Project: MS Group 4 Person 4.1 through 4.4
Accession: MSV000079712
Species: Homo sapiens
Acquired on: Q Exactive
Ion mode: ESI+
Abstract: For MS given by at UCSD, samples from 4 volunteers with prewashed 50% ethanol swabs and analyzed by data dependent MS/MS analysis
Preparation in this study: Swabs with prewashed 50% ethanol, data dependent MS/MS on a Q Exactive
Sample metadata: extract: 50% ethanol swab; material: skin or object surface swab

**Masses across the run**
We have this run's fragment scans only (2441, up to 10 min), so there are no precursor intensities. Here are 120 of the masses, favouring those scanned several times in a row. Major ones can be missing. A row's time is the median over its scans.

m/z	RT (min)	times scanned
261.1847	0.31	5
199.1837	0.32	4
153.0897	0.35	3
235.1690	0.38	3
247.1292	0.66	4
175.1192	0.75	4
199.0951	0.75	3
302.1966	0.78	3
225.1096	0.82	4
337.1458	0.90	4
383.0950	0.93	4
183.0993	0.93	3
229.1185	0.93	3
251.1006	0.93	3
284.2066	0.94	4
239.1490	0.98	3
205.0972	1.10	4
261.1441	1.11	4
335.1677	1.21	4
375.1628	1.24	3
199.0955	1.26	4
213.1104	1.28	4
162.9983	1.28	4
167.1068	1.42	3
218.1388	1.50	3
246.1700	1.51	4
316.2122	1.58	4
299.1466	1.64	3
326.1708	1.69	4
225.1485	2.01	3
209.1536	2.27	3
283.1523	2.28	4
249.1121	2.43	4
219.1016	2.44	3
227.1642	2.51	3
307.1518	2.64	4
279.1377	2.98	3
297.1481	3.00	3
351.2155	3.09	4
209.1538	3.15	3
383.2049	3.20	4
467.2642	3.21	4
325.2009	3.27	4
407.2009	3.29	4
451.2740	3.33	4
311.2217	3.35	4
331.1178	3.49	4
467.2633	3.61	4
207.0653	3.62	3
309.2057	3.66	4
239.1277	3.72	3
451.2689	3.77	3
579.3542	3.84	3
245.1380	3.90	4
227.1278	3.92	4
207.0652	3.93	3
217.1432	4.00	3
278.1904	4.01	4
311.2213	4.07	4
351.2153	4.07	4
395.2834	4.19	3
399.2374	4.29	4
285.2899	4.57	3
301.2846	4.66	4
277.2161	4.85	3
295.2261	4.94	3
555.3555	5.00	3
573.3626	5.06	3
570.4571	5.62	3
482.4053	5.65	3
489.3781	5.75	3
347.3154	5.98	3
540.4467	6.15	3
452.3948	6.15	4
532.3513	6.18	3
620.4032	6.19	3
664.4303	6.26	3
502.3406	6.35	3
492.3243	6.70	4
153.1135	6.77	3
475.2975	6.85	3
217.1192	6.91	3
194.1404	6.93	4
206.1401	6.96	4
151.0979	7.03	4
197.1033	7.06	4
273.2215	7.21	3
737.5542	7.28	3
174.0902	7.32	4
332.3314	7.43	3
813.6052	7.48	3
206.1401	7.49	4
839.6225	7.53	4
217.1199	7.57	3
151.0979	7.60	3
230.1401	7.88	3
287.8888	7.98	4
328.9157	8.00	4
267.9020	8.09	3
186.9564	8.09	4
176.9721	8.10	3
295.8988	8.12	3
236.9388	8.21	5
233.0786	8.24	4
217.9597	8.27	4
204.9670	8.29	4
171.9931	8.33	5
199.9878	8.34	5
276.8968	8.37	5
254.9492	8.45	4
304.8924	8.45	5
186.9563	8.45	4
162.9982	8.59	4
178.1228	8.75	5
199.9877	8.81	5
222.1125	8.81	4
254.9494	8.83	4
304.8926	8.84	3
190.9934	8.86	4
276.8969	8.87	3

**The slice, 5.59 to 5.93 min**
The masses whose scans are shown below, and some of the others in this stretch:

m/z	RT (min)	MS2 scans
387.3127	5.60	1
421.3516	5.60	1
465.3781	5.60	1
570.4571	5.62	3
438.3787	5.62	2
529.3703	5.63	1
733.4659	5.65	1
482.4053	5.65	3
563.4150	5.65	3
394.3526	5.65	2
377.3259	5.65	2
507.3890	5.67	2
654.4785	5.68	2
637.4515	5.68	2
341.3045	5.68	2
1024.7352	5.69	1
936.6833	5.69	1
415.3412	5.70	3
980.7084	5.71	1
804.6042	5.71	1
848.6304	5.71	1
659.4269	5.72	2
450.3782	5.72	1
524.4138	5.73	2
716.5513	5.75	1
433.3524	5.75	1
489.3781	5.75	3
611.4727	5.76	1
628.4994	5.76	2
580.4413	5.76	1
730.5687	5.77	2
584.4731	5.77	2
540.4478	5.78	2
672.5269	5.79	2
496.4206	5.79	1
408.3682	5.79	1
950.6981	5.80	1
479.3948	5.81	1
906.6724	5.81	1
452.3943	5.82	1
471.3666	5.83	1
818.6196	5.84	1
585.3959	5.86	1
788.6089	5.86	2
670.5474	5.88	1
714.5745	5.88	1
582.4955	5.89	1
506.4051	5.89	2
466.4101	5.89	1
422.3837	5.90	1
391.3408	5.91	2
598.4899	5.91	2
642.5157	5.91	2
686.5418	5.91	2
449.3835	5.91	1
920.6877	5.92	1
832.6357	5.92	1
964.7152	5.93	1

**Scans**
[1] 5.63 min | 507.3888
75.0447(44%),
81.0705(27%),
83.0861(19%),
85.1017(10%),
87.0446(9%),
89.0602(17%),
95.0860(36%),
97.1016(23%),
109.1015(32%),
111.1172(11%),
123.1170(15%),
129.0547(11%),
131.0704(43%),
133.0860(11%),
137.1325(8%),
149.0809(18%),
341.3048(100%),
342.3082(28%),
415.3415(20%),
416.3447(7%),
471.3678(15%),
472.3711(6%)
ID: [M+H]+ of C27H54O8; a weak lead is CCCCCCCCCCCCCCCCCC(=O)OCC(O)COCC(O)COCC(O)CO or something close to it. Class: Glycerolipids.
Fragment ions: 471.3678: C27H51O6+ (2 H2O lost); 415.3415: C24H47O5+ (C3H8O3 lost); 341.3048: C21H41O3+; 149.0809: C6H13O4+; 137.1325: C10H17+; 131.0704: C6H11O3+; 129.0547: C6H9O3+; 123.1170: C9H15+; 111.1172: C8H15+; 109.1015: C8H13+; 97.1016: C7H13+; 95.0860: C7H11+; 87.0446: C4H7O2+; 85.1017: C6H13+; 83.0861: C6H11+; 81.0705: C6H9+; 75.0447: C3H7O2+
Possible structures for C27H54O8 [M+H]+ (probability): CCCCCCCCCCCCCCCCCC(=O)OCC(O)COCC(O)COCC(O)CO: 27%; CC(C)CCCCCCCCCCCCCCC(=O)OCC(O)COCC(O)COCC(O)CO: 13%; 1,3-bis(2,3-dihydroxypropoxy)propan-2-yl octadecanoate, CCCCCCCCCCCCCCCCCC(=O)OC(COCC(O)CO)COCC(O)CO: 5%; not listed: 55%

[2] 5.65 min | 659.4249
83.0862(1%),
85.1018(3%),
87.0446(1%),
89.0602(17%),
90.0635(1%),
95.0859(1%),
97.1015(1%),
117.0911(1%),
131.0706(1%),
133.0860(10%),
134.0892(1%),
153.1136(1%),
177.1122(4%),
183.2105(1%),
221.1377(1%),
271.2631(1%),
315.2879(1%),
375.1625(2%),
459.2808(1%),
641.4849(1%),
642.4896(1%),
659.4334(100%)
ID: By mass alone: 117.0911 C6H13O2+, 89.0602 C4H9O2+, 87.0446 C4H7O2+, 85.1018 C6H13+. No formula scored well. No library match.

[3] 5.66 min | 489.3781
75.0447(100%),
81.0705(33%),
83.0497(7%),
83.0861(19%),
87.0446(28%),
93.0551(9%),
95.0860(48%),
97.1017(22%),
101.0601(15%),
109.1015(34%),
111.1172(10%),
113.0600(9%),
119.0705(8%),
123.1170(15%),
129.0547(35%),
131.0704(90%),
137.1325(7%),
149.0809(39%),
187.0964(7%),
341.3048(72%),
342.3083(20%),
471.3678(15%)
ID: Elutes with scan 1, and together they fit one molecule, C27H54O8, as [M+H]+ there and [M+H-H2O]+ here. The ion is then C27H53O7+.
Fragment ions: 471.3678: C27H51O6+ (H2O lost); 341.3048: C21H41O3+; 187.0964: C9H15O4+; 149.0809: C6H13O4+; 137.1325: C10H17+; 131.0704: C6H11O3+; 129.0547: C6H9O3+; 123.1170: C9H15+; 119.0705: C5H11O3+; 113.0600: C6H9O2+; 111.1172: C8H15+; 109.1015: C8H13+; 101.0601: C5H9O2+; 97.1017: C7H13+; 95.0860: C7H11+; 93.0551: C3H9O3+; 87.0446: C4H7O2+; 83.0861: C6H11+; 83.0497: C5H7O+; 81.0705: C6H9+; 75.0447: C3H7O2+

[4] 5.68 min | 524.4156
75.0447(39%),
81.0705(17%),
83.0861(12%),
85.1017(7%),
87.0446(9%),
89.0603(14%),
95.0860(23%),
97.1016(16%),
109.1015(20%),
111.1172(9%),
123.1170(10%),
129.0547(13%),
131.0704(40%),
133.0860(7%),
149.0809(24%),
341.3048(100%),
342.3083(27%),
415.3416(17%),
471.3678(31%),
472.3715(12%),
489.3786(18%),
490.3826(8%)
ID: Elutes with scan 1, and together they fit one molecule, C27H54O8, as [M+H]+ there and [M+NH4]+ here. The ion is then C27H58NO8+.
Fragment ions: 489.3786: C27H53O7+ (H2O + NH3 lost); 471.3678: C27H51O6+ (2 H2O + NH3 lost); 415.3416: C24H47O5+; 149.0809: C6H13O4+; 131.0704: C6H11O3+; 129.0547: C6H9O3+; 123.1170: C9H15+; 111.1172: C8H15+; 109.1015: C8H13+; 97.1016: C7H13+; 95.0860: C7H11+; 87.0446: C4H7O2+; 85.1017: C6H13+; 83.0861: C6H11+; 81.0705: C6H9+; 75.0447: C3H7O2+

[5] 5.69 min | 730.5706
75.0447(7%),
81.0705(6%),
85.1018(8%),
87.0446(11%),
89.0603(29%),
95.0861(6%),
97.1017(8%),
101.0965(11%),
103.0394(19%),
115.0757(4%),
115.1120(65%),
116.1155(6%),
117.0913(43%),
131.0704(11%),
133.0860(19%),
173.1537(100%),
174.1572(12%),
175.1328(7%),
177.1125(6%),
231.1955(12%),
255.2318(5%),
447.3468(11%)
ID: [M+NH4]+ of C37H76O12; a weak lead is CCCCCCCCCCCCCCCOCCOCCOCCOCCOCCOCCOCCOCCOCCOCCOCCO or something close to it. This scan alone may not settle the call.
Fragment ions: 255.2318: C16H31O2+; 231.1955: C13H27O3+; 177.1125: C8H17O4+; 175.1328: C9H19O3+; 173.1537: C10H21O2+; 133.0860: C6H13O3+; 131.0704: C6H11O3+; 117.0913: C6H13O2+; 115.1120: C7H15O+; 115.0757: C6H11O2+; 103.0394: C4H7O3+; 101.0965: C6H13O+; 97.1017: C7H13+; 95.0861: C7H11+; 89.0603: C4H9O2+; 87.0446: C4H7O2+; 85.1018: C6H13+; 81.0705: C6H9+; 75.0447: C3H7O2+
Possible structures for C37H76O12 [M+NH4]+ (probability): CCCCCCCCCCCCCCCOCCOCCOCCOCCOCCOCCOCCOCCOCCOCCOCCO: 30%; not listed: 70%

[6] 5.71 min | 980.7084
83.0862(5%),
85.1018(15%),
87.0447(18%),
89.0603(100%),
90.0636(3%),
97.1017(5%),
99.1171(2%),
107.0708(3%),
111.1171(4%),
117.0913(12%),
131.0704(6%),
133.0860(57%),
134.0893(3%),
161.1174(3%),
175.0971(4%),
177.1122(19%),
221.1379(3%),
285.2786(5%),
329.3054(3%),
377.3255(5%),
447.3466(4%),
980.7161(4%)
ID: [M+NH4]+ of C48H98O18; a weak lead is CCCCCCCCCCCCCCOCCOCCOCCOCCOCCOCCOCCOCCOCCOCCOCCOCCOCCOCCOCCOCCOCCO or something close to it.
Fragment ions: 980.7161: C48H102NO18+ (precursor); 377.3255: C21H45O5+; 285.2786: C18H37O2+; 177.1122: C8H17O4+; 133.0860: C6H13O3+; 131.0704: C6H11O3+; 117.0913: C6H13O2+; 97.1017: C7H13+; 89.0603: C4H9O2+; 87.0447: C4H7O2+; 85.1018: C6H13+; 83.0862: C6H11+
Possible structures for C48H98O18 [M+NH4]+ (probability): CCCCCCCCCCCCCCOCCOCCOCCOCCOCCOCCOCCOCCOCCOCCOCCOCCOCCOCCOCCOCCOCCO: 30%; not listed: 70%

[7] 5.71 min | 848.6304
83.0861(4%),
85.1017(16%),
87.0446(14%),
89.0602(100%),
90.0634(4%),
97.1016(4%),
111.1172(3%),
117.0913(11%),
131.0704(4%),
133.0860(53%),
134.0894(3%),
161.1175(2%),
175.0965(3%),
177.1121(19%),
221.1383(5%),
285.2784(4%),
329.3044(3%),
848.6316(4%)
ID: C42H90NO15+; most likely C42H86O15 as [M+NH4]+. No structure assigned. Class: Organooxygen compounds.
Fragment ions: 848.6316: C42H90NO15+ (precursor); 285.2784: C18H37O2+; 221.1383: C10H21O5+; 177.1121: C8H17O4+; 133.0860: C6H13O3+; 131.0704: C6H11O3+; 117.0913: C6H13O2+; 97.1016: C7H13+; 89.0602: C4H9O2+; 87.0446: C4H7O2+; 85.1017: C6H13+
Possible structures for C42H86O15 [M+NH4]+ (probability): CCCCCCCCCCCCCCOCCOCCOCCOCCOCCOCCOCCOCCOCCOCCOCCOCCOCCOCCO: 47%; not listed: 53%

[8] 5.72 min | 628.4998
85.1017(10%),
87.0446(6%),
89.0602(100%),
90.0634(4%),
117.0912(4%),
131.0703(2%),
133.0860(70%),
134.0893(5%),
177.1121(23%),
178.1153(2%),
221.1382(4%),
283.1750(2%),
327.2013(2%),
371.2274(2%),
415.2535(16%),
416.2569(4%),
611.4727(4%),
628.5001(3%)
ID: Level 3: related to the [M+NH4]+ ion of Polidocanol, CCCCCCCCCCCCOCCOCCOCCOCCOCCOCCOCCOCCOCCO, with +C2H4 (+28.0313 Da). That gives C32H66O10 ([M+NH4]+). Most simply C2H4 more (chain two carbons longer, or two methyls), position undetermined. The scaffold is a hypothesis.
Fragment ions: 628.5001: C32H70NO10+ (precursor); 611.4727: C32H67O10+ (NH3 lost); 415.2535: C18H39O10+; 371.2274: C16H35O9+; 327.2013: C14H31O8+; 283.1750: C12H27O7+; 221.1382: C10H21O5+; 177.1121: C8H17O4+; 133.0860: C6H13O3+; 131.0703: C6H11O3+; 117.0912: C6H13O2+; 89.0602: C4H9O2+; 87.0446: C4H7O2+; 85.1017: C6H13+

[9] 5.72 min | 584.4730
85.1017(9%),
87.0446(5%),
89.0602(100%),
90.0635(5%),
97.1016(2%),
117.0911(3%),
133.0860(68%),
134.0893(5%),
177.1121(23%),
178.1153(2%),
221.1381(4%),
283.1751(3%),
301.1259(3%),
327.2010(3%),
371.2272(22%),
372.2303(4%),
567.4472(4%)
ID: [M+NH4]+ of C30H62O9; a weak lead is CCCCCCCCCCCCCCOCCOCCOCCOCCOCCOCCOCCOCCO or something close to it. Class: Organooxygen compounds.
Fragment ions: 567.4472: C30H63O9+ (NH3 lost); 371.2272: C16H35O9+; 177.1121: C8H17O4+; 133.0860: C6H13O3+; 89.0602: C4H9O2+; 87.0446: C4H7O2+; 85.1017: C6H13+

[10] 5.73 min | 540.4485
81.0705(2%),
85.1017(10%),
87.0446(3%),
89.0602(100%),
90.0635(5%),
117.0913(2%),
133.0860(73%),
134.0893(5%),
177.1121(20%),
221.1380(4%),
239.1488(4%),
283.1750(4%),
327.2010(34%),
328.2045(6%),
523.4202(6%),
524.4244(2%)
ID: [M+NH4]+ of C28H58O8; a weak lead is CCCCCCCCCCCCCCOCCOCCOCCOCCOCCOCCOCCO or something close to it. Class: Organooxygen compounds.
Fragment ions: 523.4202: C28H59O8+ (NH3 lost); 327.2010: C14H31O8+; 85.1017: C6H13+

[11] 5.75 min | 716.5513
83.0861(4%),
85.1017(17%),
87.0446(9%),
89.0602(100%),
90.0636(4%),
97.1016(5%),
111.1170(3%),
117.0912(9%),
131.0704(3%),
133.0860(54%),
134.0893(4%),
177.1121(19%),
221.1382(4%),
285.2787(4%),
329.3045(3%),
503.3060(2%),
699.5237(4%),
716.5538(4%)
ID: [M+NH4]+ of C36H74O12; a weak lead is CCCCCCCCCCCCCCOCCOCCOCCOCCOCCOCCOCCOCCOCCOCCOCCO or something close to it. Class: Organooxygen compounds.
Fragment ions: 716.5538: C36H78NO12+ (precursor); 285.2787: C18H37O2+; 177.1121: C8H17O4+; 133.0860: C6H13O3+; 117.0912: C6H13O2+; 97.1016: C7H13+; 89.0602: C4H9O2+; 87.0446: C4H7O2+; 85.1017: C6H13+

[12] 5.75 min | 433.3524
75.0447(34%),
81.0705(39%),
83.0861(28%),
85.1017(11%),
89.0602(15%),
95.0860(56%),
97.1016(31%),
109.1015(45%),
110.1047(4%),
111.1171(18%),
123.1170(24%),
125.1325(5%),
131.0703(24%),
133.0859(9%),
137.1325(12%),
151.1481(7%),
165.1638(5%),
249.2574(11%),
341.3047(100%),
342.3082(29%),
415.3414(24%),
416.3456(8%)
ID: [M+H]+ of C24H48O6; a weak lead is 3-(2,3-Dihydroxypropoxy)-2-hydroxypropyl stearate, CCCCCCCCCCCCCCCCCC(=O)OCC(O)COCC(O)CO or something close to it. Class: Glycerolipids.
Fragment ions: 415.3414: C24H47O5+ (H2O lost); 341.3047: C21H41O3+ (C3H8O3 lost); 165.1638: C12H21+; 151.1481: C11H19+; 137.1325: C10H17+; 131.0703: C6H11O3+; 125.1325: C9H17+; 123.1170: C9H15+; 111.1171: C8H15+; 109.1015: C8H13+; 97.1016: C7H13+; 95.0860: C7H11+; 85.1017: C6H13+; 83.0861: C6H11+; 81.0705: C6H9+; 75.0447: C3H7O2+

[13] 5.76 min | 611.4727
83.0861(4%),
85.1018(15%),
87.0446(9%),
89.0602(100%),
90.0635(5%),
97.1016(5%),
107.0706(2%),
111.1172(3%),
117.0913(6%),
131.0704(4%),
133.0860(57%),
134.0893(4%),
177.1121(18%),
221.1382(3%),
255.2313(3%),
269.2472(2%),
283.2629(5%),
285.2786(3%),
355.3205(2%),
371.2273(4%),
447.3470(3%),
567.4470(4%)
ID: Appears at about the same time as scan 8, and together they fit one molecule, C32H66O10, as [M+NH4]+ there and [M+H]+ here. So this ion is probably C32H67O10+.
Fragment ions: 567.4470: C30H63O9+ (C2H4O lost); 283.2629: C18H35O2+; 177.1121: C8H17O4+; 133.0860: C6H13O3+; 131.0704: C6H11O3+; 117.0913: C6H13O2+; 97.1016: C7H13+; 89.0602: C4H9O2+; 87.0446: C4H7O2+; 85.1018: C6H13+
Possible structures for C32H66O10 [M+H]+ (probability): CCCCCCCCCCCCCCOCCOCCOCCOCCOCCOCCOCCOCCOCCO: 28%; not listed: 72%

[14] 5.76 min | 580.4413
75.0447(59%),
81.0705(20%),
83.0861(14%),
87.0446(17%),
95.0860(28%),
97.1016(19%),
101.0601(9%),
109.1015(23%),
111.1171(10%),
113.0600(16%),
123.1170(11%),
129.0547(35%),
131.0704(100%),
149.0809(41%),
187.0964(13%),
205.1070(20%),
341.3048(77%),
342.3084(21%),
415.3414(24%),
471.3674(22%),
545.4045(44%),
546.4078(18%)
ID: Ion formula probably C30H62NO9+. This ion alone may not settle the call.
Fragment ions: 545.4045: C30H57O8+ (H2O + NH3 lost); 471.3674: C27H51O6+; 415.3414: C24H47O5+; 341.3048: C21H41O3+; 205.1070: C9H17O5+; 187.0964: C9H15O4+; 149.0809: C6H13O4+; 131.0704: C6H11O3+; 129.0547: C6H9O3+; 123.1170: C9H15+; 113.0600: C6H9O2+; 111.1171: C8H15+; 109.1015: C8H13+; 101.0601: C5H9O2+; 97.1016: C7H13+; 95.0860: C7H11+; 87.0446: C4H7O2+; 83.0861: C6H11+; 81.0705: C6H9+; 75.0447: C3H7O2+

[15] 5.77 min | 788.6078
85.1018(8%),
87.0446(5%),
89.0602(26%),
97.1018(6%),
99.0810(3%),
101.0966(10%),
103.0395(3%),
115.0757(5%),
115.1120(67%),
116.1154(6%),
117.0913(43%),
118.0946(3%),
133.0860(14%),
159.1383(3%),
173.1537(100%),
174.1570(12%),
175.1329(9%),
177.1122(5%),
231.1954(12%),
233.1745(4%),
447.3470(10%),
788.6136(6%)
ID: [M+NH4]+ of C40H82O13; a weak lead is CCCCCCCCCCCCCCCCOCCOCCOCCOCCOCCOCCOCCOCCOCCOCCOCCOCCO or something close to it. Class: Organooxygen compounds. This scan alone may not settle the call.
Fragment ions: 788.6136: C40H86NO13+ (precursor); 231.1954: C13H27O3+; 177.1122: C8H17O4+; 175.1329: C9H19O3+; 173.1537: C10H21O2+; 133.0860: C6H13O3+; 117.0913: C6H13O2+; 115.1120: C7H15O+; 115.0757: C6H11O2+; 101.0966: C6H13O+; 97.1018: C7H13+; 89.0602: C4H9O2+; 87.0446: C4H7O2+; 85.1018: C6H13+
Possible structures for C40H82O13 [M+NH4]+ (probability): CCCCCCCCCCCCCCCCOCCOCCOCCOCCOCCOCCOCCOCCOCCOCCOCCOCCO: 31%; CCCCCCCCC(CCCCCC)COCCOCCOCCOCCOCCOCCOCCOCCOCCOCCOCCOCCO: 4%; CCCCCCCCCCCCC(CC)COCCOCCOCCOCCOCCOCCOCCOCCOCCOCCOCCOCCO: 3%; not listed: 62%

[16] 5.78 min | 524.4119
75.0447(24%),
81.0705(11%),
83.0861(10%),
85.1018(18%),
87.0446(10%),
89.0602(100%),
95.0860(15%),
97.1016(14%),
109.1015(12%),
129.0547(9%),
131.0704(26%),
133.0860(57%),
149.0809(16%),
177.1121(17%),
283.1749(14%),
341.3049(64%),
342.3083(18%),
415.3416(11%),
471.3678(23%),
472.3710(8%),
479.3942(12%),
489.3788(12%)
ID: Comes out with scan 1, and together they fit one molecule, C27H54O8, as [M+H]+ there and [M+NH4]+ here. Without that clue: By mass alone: 131.0704 C6H11O3+, 129.0547 C6H9O3+, 109.1015 C8H13+, 97.1016 C7H13+, 95.0860 C7H11+, 89.0602 C4H9O2+, 87.0446 C4H7O2+, 85.1018 C6H13+, 83.0861 C6H11+, 81.0705 C6H9+, 75.0447 C3H7O2+. No formula scored well. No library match.

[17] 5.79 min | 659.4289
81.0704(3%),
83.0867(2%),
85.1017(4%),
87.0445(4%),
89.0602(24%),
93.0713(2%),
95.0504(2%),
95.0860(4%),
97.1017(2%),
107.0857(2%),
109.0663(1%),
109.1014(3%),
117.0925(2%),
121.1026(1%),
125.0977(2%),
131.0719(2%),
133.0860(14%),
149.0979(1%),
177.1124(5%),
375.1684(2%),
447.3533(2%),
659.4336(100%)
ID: [M+H]+ of C42H58O6; best candidate, uncertain: Fucoxanthin, CC(=O)OC1CC(C)(C)C(=C=CC(C)=CC=CC(C)=CC=CC=C(C)C=CC=C(C)C(=O)CC23OC2(C)CC(O)CC3(C)C)C(C)(O)C1.
Fragment ions: 659.4336: C42H59O6+ (precursor); 109.1014: C8H13+; 107.0857: C8H11+; 97.1017: C7H13+; 95.0860: C7H11+; 87.0445: C4H7O2+; 85.1017: C6H13+; 81.0704: C6H9+
Possible structures for C42H58O6 [M+H]+ (probability): Fucoxanthin, CC(=O)OC1CC(C)(C)C(=C=CC(C)=CC=CC(C)=CC=CC=C(C)C=CC=C(C)C(=O)CC23OC2(C)CC(O)CC3(C)C)C(C)(O)C1: 58%; not listed: 42%

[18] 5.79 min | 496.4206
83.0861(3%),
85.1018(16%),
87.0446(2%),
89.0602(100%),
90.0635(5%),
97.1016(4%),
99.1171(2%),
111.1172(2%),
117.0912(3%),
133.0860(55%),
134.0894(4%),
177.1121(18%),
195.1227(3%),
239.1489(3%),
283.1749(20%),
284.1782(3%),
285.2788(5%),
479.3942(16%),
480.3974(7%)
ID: C26H58NO7+; most likely C26H54O7 as [M+NH4]+. No structure assigned.
Fragment ions: 479.3942: C26H55O7+ (NH3 lost); 283.1749: C12H27O7+; 85.1018: C6H13+

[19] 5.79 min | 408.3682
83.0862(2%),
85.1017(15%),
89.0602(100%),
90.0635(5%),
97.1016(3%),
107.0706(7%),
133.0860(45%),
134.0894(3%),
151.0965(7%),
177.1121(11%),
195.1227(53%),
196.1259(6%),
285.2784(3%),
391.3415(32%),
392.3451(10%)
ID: [M+NH4]+ of C22H46O5; a weak lead is 2-[2-[2-(2-tetradecoxyethoxy)ethoxy]ethoxy]ethanol, CCCCCCCCCCCCCCOCCOCCOCCOCCO or something close to it. Class: Organooxygen compounds.
Fragment ions: 391.3415: C22H47O5+ (NH3 lost); 195.1227: C8H19O5+; 151.0965: C6H15O4+; 107.0706: C4H11O3+; 85.1017: C6H13+

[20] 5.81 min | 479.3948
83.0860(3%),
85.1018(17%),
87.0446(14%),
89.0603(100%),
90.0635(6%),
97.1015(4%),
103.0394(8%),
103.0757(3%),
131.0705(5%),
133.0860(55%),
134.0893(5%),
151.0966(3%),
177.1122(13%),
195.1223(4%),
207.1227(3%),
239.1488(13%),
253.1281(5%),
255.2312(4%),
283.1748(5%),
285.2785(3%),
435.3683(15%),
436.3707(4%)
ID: Elutes with scan 18, and the two masses fit one molecule, C26H54O7, as [M+NH4]+ there and [M+H]+ here. [M+H]+ of C26H54O7; a weak lead is 3,6,9,12,15,18-Hexaoxadotriacontan-1-ol, CCCCCCCCCCCCCCOCCOCCOCCOCCOCCOCCO or something close to it. Class: Organooxygen compounds.
Fragment ions: 435.3683: C24H51O6+ (C2H4O lost); 283.1748: C12H27O7+; 253.1281: C10H21O7+; 239.1488: C10H23O6+; 131.0705: C6H11O3+; 103.0394: C4H7O3+; 97.1015: C7H13+; 87.0446: C4H7O2+; 85.1018: C6H13+

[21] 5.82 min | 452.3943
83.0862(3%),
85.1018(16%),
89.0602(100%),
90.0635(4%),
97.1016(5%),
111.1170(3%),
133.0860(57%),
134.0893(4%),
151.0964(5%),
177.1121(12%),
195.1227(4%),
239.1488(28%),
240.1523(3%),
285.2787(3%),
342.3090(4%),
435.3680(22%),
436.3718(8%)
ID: [M+NH4]+ of C24H50O6; probably CCCCCCCCCCCCCCOCCOCCOCCOCCOCCO or a near isomer. Class: Organooxygen compounds.
Fragment ions: 435.3680: C24H51O6+ (NH3 lost); 239.1488: C10H23O6+; 151.0964: C6H15O4+; 97.1016: C7H13+; 85.1018: C6H13+

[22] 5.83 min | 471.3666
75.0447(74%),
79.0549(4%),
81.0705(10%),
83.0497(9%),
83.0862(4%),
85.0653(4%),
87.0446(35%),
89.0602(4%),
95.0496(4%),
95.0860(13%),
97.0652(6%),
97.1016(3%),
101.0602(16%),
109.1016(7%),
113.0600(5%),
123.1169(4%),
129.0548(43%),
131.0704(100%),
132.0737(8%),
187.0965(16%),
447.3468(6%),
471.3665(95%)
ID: Ion formula probably C25H52NaO6+. This ion alone may not settle the call.
Fragment ions: 471.3665: C25H52NaO6+ (precursor); 187.0965: C9H15O4+; 131.0704: C6H11O3+; 129.0548: C6H9O3+; 113.0600: C6H9O2+; 109.1016: C8H13+; 101.0602: C5H9O2+; 97.0652: C6H9O+; 95.0860: C7H11+; 87.0446: C4H7O2+; 83.0862: C6H11+; 83.0497: C5H7O+; 81.0705: C6H9+; 79.0549: C6H7+; 75.0447: C3H7O2+

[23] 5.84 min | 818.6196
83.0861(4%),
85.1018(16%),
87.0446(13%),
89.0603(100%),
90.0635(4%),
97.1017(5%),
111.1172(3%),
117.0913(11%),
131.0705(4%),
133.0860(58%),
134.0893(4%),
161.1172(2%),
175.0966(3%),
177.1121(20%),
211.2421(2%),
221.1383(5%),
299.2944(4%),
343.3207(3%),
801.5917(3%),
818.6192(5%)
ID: [M+NH4]+ of C41H84O14; a weak lead is CCCCCCCCCCCCCCCOCCOCCOCCOCCOCCOCCOCCOCCOCCOCCOCCOCCOCCO or something close to it.
Fragment ions: 818.6192: C41H88NO14+ (precursor); 299.2944: C19H39O2+; 221.1383: C10H21O5+; 177.1121: C8H17O4+; 133.0860: C6H13O3+; 117.0913: C6H13O2+; 97.1017: C7H13+; 89.0603: C4H9O2+; 87.0446: C4H7O2+; 85.1018: C6H13+; 83.0861: C6H11+

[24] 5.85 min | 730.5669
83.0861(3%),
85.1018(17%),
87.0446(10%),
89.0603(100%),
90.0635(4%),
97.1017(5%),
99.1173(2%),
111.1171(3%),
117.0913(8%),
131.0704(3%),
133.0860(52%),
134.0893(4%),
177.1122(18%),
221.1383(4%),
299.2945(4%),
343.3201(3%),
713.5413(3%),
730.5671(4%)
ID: [M+NH4]+ of C37H76O12; a weak lead is CCCCCCCCCCCCCCCOCCOCCOCCOCCOCCOCCOCCOCCOCCOCCOCCO or something close to it. Class: Organooxygen compounds.
Fragment ions: 730.5671: C37H80NO12+ (precursor); 299.2945: C19H39O2+; 177.1122: C8H17O4+; 133.0860: C6H13O3+; 117.0913: C6H13O2+; 97.1017: C7H13+; 89.0603: C4H9O2+; 87.0446: C4H7O2+; 85.1018: C6H13+
Possible structures for C37H76O12 [M+NH4]+ (probability): CCCCCCCCCCCCCCCOCCOCCOCCOCCOCCOCCOCCOCCOCCOCCOCCO: 41%; not listed: 59%

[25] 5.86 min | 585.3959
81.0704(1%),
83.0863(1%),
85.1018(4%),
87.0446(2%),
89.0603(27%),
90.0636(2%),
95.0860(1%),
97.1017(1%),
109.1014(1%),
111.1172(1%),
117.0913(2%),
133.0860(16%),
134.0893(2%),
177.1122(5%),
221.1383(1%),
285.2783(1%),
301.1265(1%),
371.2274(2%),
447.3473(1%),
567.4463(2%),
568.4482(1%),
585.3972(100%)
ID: By mass alone: 133.0860 C6H13O3+, 117.0913 C6H13O2+, 97.1017 C7H13+, 89.0603 C4H9O2+, 87.0446 C4H7O2+, 85.1018 C6H13+. No formula scored well. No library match.

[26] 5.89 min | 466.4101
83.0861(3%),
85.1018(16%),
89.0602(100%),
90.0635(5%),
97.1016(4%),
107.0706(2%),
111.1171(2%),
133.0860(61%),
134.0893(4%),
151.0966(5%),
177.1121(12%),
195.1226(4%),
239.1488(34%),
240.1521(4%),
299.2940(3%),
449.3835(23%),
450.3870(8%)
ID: [M+NH4]+ of C25H52O6; a weak lead is CCCCCCCCCCCCCCCOCCOCCOCCOCCOCCO or something close to it. Class: Organooxygen compounds.
Fragment ions: 449.3835: C25H53O6+ (NH3 lost); 239.1488: C10H23O6+; 195.1226: C8H19O5+; 151.0966: C6H15O4+; 85.1018: C6H13+

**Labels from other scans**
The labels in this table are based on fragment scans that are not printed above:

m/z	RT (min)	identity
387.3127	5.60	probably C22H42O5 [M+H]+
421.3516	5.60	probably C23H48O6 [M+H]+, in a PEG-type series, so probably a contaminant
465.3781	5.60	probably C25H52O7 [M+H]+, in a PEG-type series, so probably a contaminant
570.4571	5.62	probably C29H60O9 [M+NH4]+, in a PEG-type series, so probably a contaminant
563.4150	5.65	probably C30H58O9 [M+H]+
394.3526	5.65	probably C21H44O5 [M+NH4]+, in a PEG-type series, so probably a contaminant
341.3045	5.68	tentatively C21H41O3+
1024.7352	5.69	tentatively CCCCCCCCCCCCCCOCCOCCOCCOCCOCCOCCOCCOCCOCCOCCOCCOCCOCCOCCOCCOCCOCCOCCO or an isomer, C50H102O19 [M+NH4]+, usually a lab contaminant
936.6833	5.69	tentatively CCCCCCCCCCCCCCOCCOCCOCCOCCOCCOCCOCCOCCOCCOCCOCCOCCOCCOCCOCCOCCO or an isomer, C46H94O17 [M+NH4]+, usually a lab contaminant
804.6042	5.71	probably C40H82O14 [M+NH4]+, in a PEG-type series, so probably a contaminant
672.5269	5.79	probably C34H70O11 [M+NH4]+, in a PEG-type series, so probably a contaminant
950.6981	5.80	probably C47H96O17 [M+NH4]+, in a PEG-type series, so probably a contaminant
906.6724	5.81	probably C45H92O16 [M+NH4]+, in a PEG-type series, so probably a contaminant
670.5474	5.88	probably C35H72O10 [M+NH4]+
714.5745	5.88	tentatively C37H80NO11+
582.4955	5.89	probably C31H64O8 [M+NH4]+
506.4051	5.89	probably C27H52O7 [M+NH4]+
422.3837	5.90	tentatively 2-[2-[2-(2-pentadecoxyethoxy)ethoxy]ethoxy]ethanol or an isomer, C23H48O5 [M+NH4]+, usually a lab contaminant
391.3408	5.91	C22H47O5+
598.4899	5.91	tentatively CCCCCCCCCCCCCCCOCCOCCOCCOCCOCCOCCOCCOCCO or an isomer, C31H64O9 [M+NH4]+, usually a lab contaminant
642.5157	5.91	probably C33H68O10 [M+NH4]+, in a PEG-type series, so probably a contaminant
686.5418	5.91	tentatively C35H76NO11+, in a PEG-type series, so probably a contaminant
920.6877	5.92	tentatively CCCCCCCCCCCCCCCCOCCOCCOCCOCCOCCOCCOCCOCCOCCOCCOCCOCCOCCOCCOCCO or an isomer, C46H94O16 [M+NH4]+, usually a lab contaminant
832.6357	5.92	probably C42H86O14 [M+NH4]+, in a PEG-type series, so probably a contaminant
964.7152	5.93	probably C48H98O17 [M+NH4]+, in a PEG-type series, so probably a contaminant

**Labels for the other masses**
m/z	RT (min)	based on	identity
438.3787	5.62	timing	probably [M+NH4]+ of the molecule that gives 421.3516 (C23H48O6), in a PEG-type series, so probably a contaminant
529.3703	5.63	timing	probably [M+Na]+ of the molecule that gives 507.3890 (tentatively CCCCCCCCCCCCCCCCCC(=O)OCC(O)COCC(O)COCC(O)CO or an isomer), usually a lab contaminant
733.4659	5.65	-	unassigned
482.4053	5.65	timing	probably [M+NH4]+ of the molecule that gives 465.3781 (C25H52O7), in a PEG-type series, so probably a contaminant
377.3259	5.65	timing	probably [M+H]+ of the molecule that gives 394.3526 (C21H44O5), in a PEG-type series, so probably a contaminant
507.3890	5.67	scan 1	tentatively CCCCCCCCCCCCCCCCCC(=O)OCC(O)COCC(O)COCC(O)CO or an isomer, C27H54O8 [M+H]+, usually a lab contaminant
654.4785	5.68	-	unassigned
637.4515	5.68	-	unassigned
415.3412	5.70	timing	probably [M+H-H2O]+ of the molecule that gives 433.3524 (C24H48O6), usually a lab contaminant
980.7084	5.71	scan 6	tentatively CCCCCCCCCCCCCCOCCOCCOCCOCCOCCOCCOCCOCCOCCOCCOCCOCCOCCOCCOCCOCCOCCO or an isomer, C48H98O18 [M+NH4]+, usually a lab contaminant
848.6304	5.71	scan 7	probably C42H86O15 [M+NH4]+, in a PEG-type series, so probably a contaminant
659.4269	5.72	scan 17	tentatively Fucoxanthin, C42H58O6 [M+H]+
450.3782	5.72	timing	probably [M+NH4]+ of the molecule that gives 433.3524 (C24H48O6), usually a lab contaminant
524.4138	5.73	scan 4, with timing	probably [M+NH4]+ of the molecule that gives 507.3890 (tentatively CCCCCCCCCCCCCCCCCC(=O)OCC(O)COCC(O)COCC(O)CO or an isomer), usually a lab contaminant
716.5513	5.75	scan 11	tentatively CCCCCCCCCCCCCCOCCOCCOCCOCCOCCOCCOCCOCCOCCOCCOCCO or an isomer, C36H74O12 [M+NH4]+, usually a lab contaminant
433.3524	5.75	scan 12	tentatively 3-(2,3-Dihydroxypropoxy)-2-hydroxypropyl stearate or an isomer, C24H48O6 [M+H]+, usually a lab contaminant
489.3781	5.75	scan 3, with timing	probably [M+H-H2O]+ of the molecule that gives 507.3890 (tentatively CCCCCCCCCCCCCCCCCC(=O)OCC(O)COCC(O)COCC(O)CO or an isomer), usually a lab contaminant
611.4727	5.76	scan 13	probably C32H66O10 [M+H]+
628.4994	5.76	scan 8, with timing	probably [M+NH4]+ of the molecule that gives 611.4727 (C32H66O10)
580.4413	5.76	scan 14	tentatively C30H62NO9+
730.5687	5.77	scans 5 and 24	tentatively CCCCCCCCCCCCCCCOCCOCCOCCOCCOCCOCCOCCOCCOCCOCCOCCO or an isomer, C37H76O12 [M+NH4]+, usually a lab contaminant
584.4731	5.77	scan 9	tentatively CCCCCCCCCCCCCCOCCOCCOCCOCCOCCOCCOCCOCCO or an isomer, C30H62O9 [M+NH4]+, usually a lab contaminant
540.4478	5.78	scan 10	tentatively CCCCCCCCCCCCCCOCCOCCOCCOCCOCCOCCOCCO or an isomer, C28H58O8 [M+NH4]+, usually a lab contaminant
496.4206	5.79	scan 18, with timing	probably [M+NH4]+ of the molecule that gives 479.3948 (tentatively 3,6,9,12,15,18-Hexaoxadotriacontan-1-ol or an isomer), usually a lab contaminant
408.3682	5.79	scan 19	tentatively 2-[2-[2-(2-tetradecoxyethoxy)ethoxy]ethoxy]ethanol or an isomer, C22H46O5 [M+NH4]+, usually a lab contaminant
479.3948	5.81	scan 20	tentatively 3,6,9,12,15,18-Hexaoxadotriacontan-1-ol or an isomer, C26H54O7 [M+H]+, usually a lab contaminant
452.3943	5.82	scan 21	likely CCCCCCCCCCCCCCOCCOCCOCCOCCOCCO or an isomer, C24H50O6 [M+NH4]+, usually a lab contaminant
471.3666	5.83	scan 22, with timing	probably [M+Na]+ of the molecule that gives 466.4101 (tentatively CCCCCCCCCCCCCCCOCCOCCOCCOCCOCCO or an isomer), usually a lab contaminant
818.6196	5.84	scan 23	tentatively CCCCCCCCCCCCCCCOCCOCCOCCOCCOCCOCCOCCOCCOCCOCCOCCOCCOCCO or an isomer, C41H84O14 [M+NH4]+, usually a lab contaminant
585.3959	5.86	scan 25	unassigned
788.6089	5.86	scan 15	tentatively CCCCCCCCCCCCCCCCOCCOCCOCCOCCOCCOCCOCCOCCOCCOCCOCCOCCO or an isomer, C40H82O13 [M+NH4]+, usually a lab contaminant
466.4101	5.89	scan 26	tentatively CCCCCCCCCCCCCCCOCCOCCOCCOCCOCCO or an isomer, C25H52O6 [M+NH4]+, usually a lab contaminant
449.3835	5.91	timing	probably [M+H]+ of the molecule that gives 466.4101 (tentatively CCCCCCCCCCCCCCCOCCOCCOCCOCCOCCO or an isomer), usually a lab contaminant

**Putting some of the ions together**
- At 5.60 min, 2 masses probably come from one molecule, C23H48O6, in a PEG-type series, so probably a contaminant: 421.3516 [M+H]+ and 438.3787 [M+NH4]+.
- At 5.60 min, 2 masses probably come from one molecule, C25H52O7, in a PEG-type series, so probably a contaminant: 465.3781 [M+H]+ and 482.4053 [M+NH4]+.
- At 5.65 min, 2 masses probably come from one molecule, C21H44O5, in a PEG-type series, so probably a contaminant: 394.3526 [M+NH4]+ and 377.3259 [M+H]+.
- At 5.67 min, 4 masses probably come from one molecule, tentatively CCCCCCCCCCCCCCCCCC(=O)OCC(O)COCC(O)COCC(O)CO or an isomer (C27H54O8), usually a lab contaminant: 507.3890 [M+H]+, 529.3703 [M+Na]+, 524.4138 [M+NH4]+ and 489.3781 [M+H-H2O]+.
- At 5.75 min, 3 masses probably come from one molecule, tentatively 3-(2,3-Dihydroxypropoxy)-2-hydroxypropyl stearate or an isomer (C24H48O6), usually a lab contaminant: 433.3524 [M+H]+, 450.3782 [M+NH4]+ and 415.3412 [M+H-H2O]+.
- At 5.76 min, 2 masses probably come from one molecule, C32H66O10: 611.4727 [M+H]+ and 628.4994 [M+NH4]+.
- At 5.81 min, 2 masses probably come from one molecule, tentatively 3,6,9,12,15,18-Hexaoxadotriacontan-1-ol or an isomer (C26H54O7), usually a lab contaminant: 479.3948 [M+H]+ and 496.4206 [M+NH4]+.
- At 5.89 min, 3 masses probably come from one molecule, tentatively CCCCCCCCCCCCCCCOCCOCCOCCOCCOCCO or an isomer (C25H52O6), usually a lab contaminant: 466.4101 [M+NH4]+, 449.3835 [M+H]+ and 471.3666 [M+Na]+.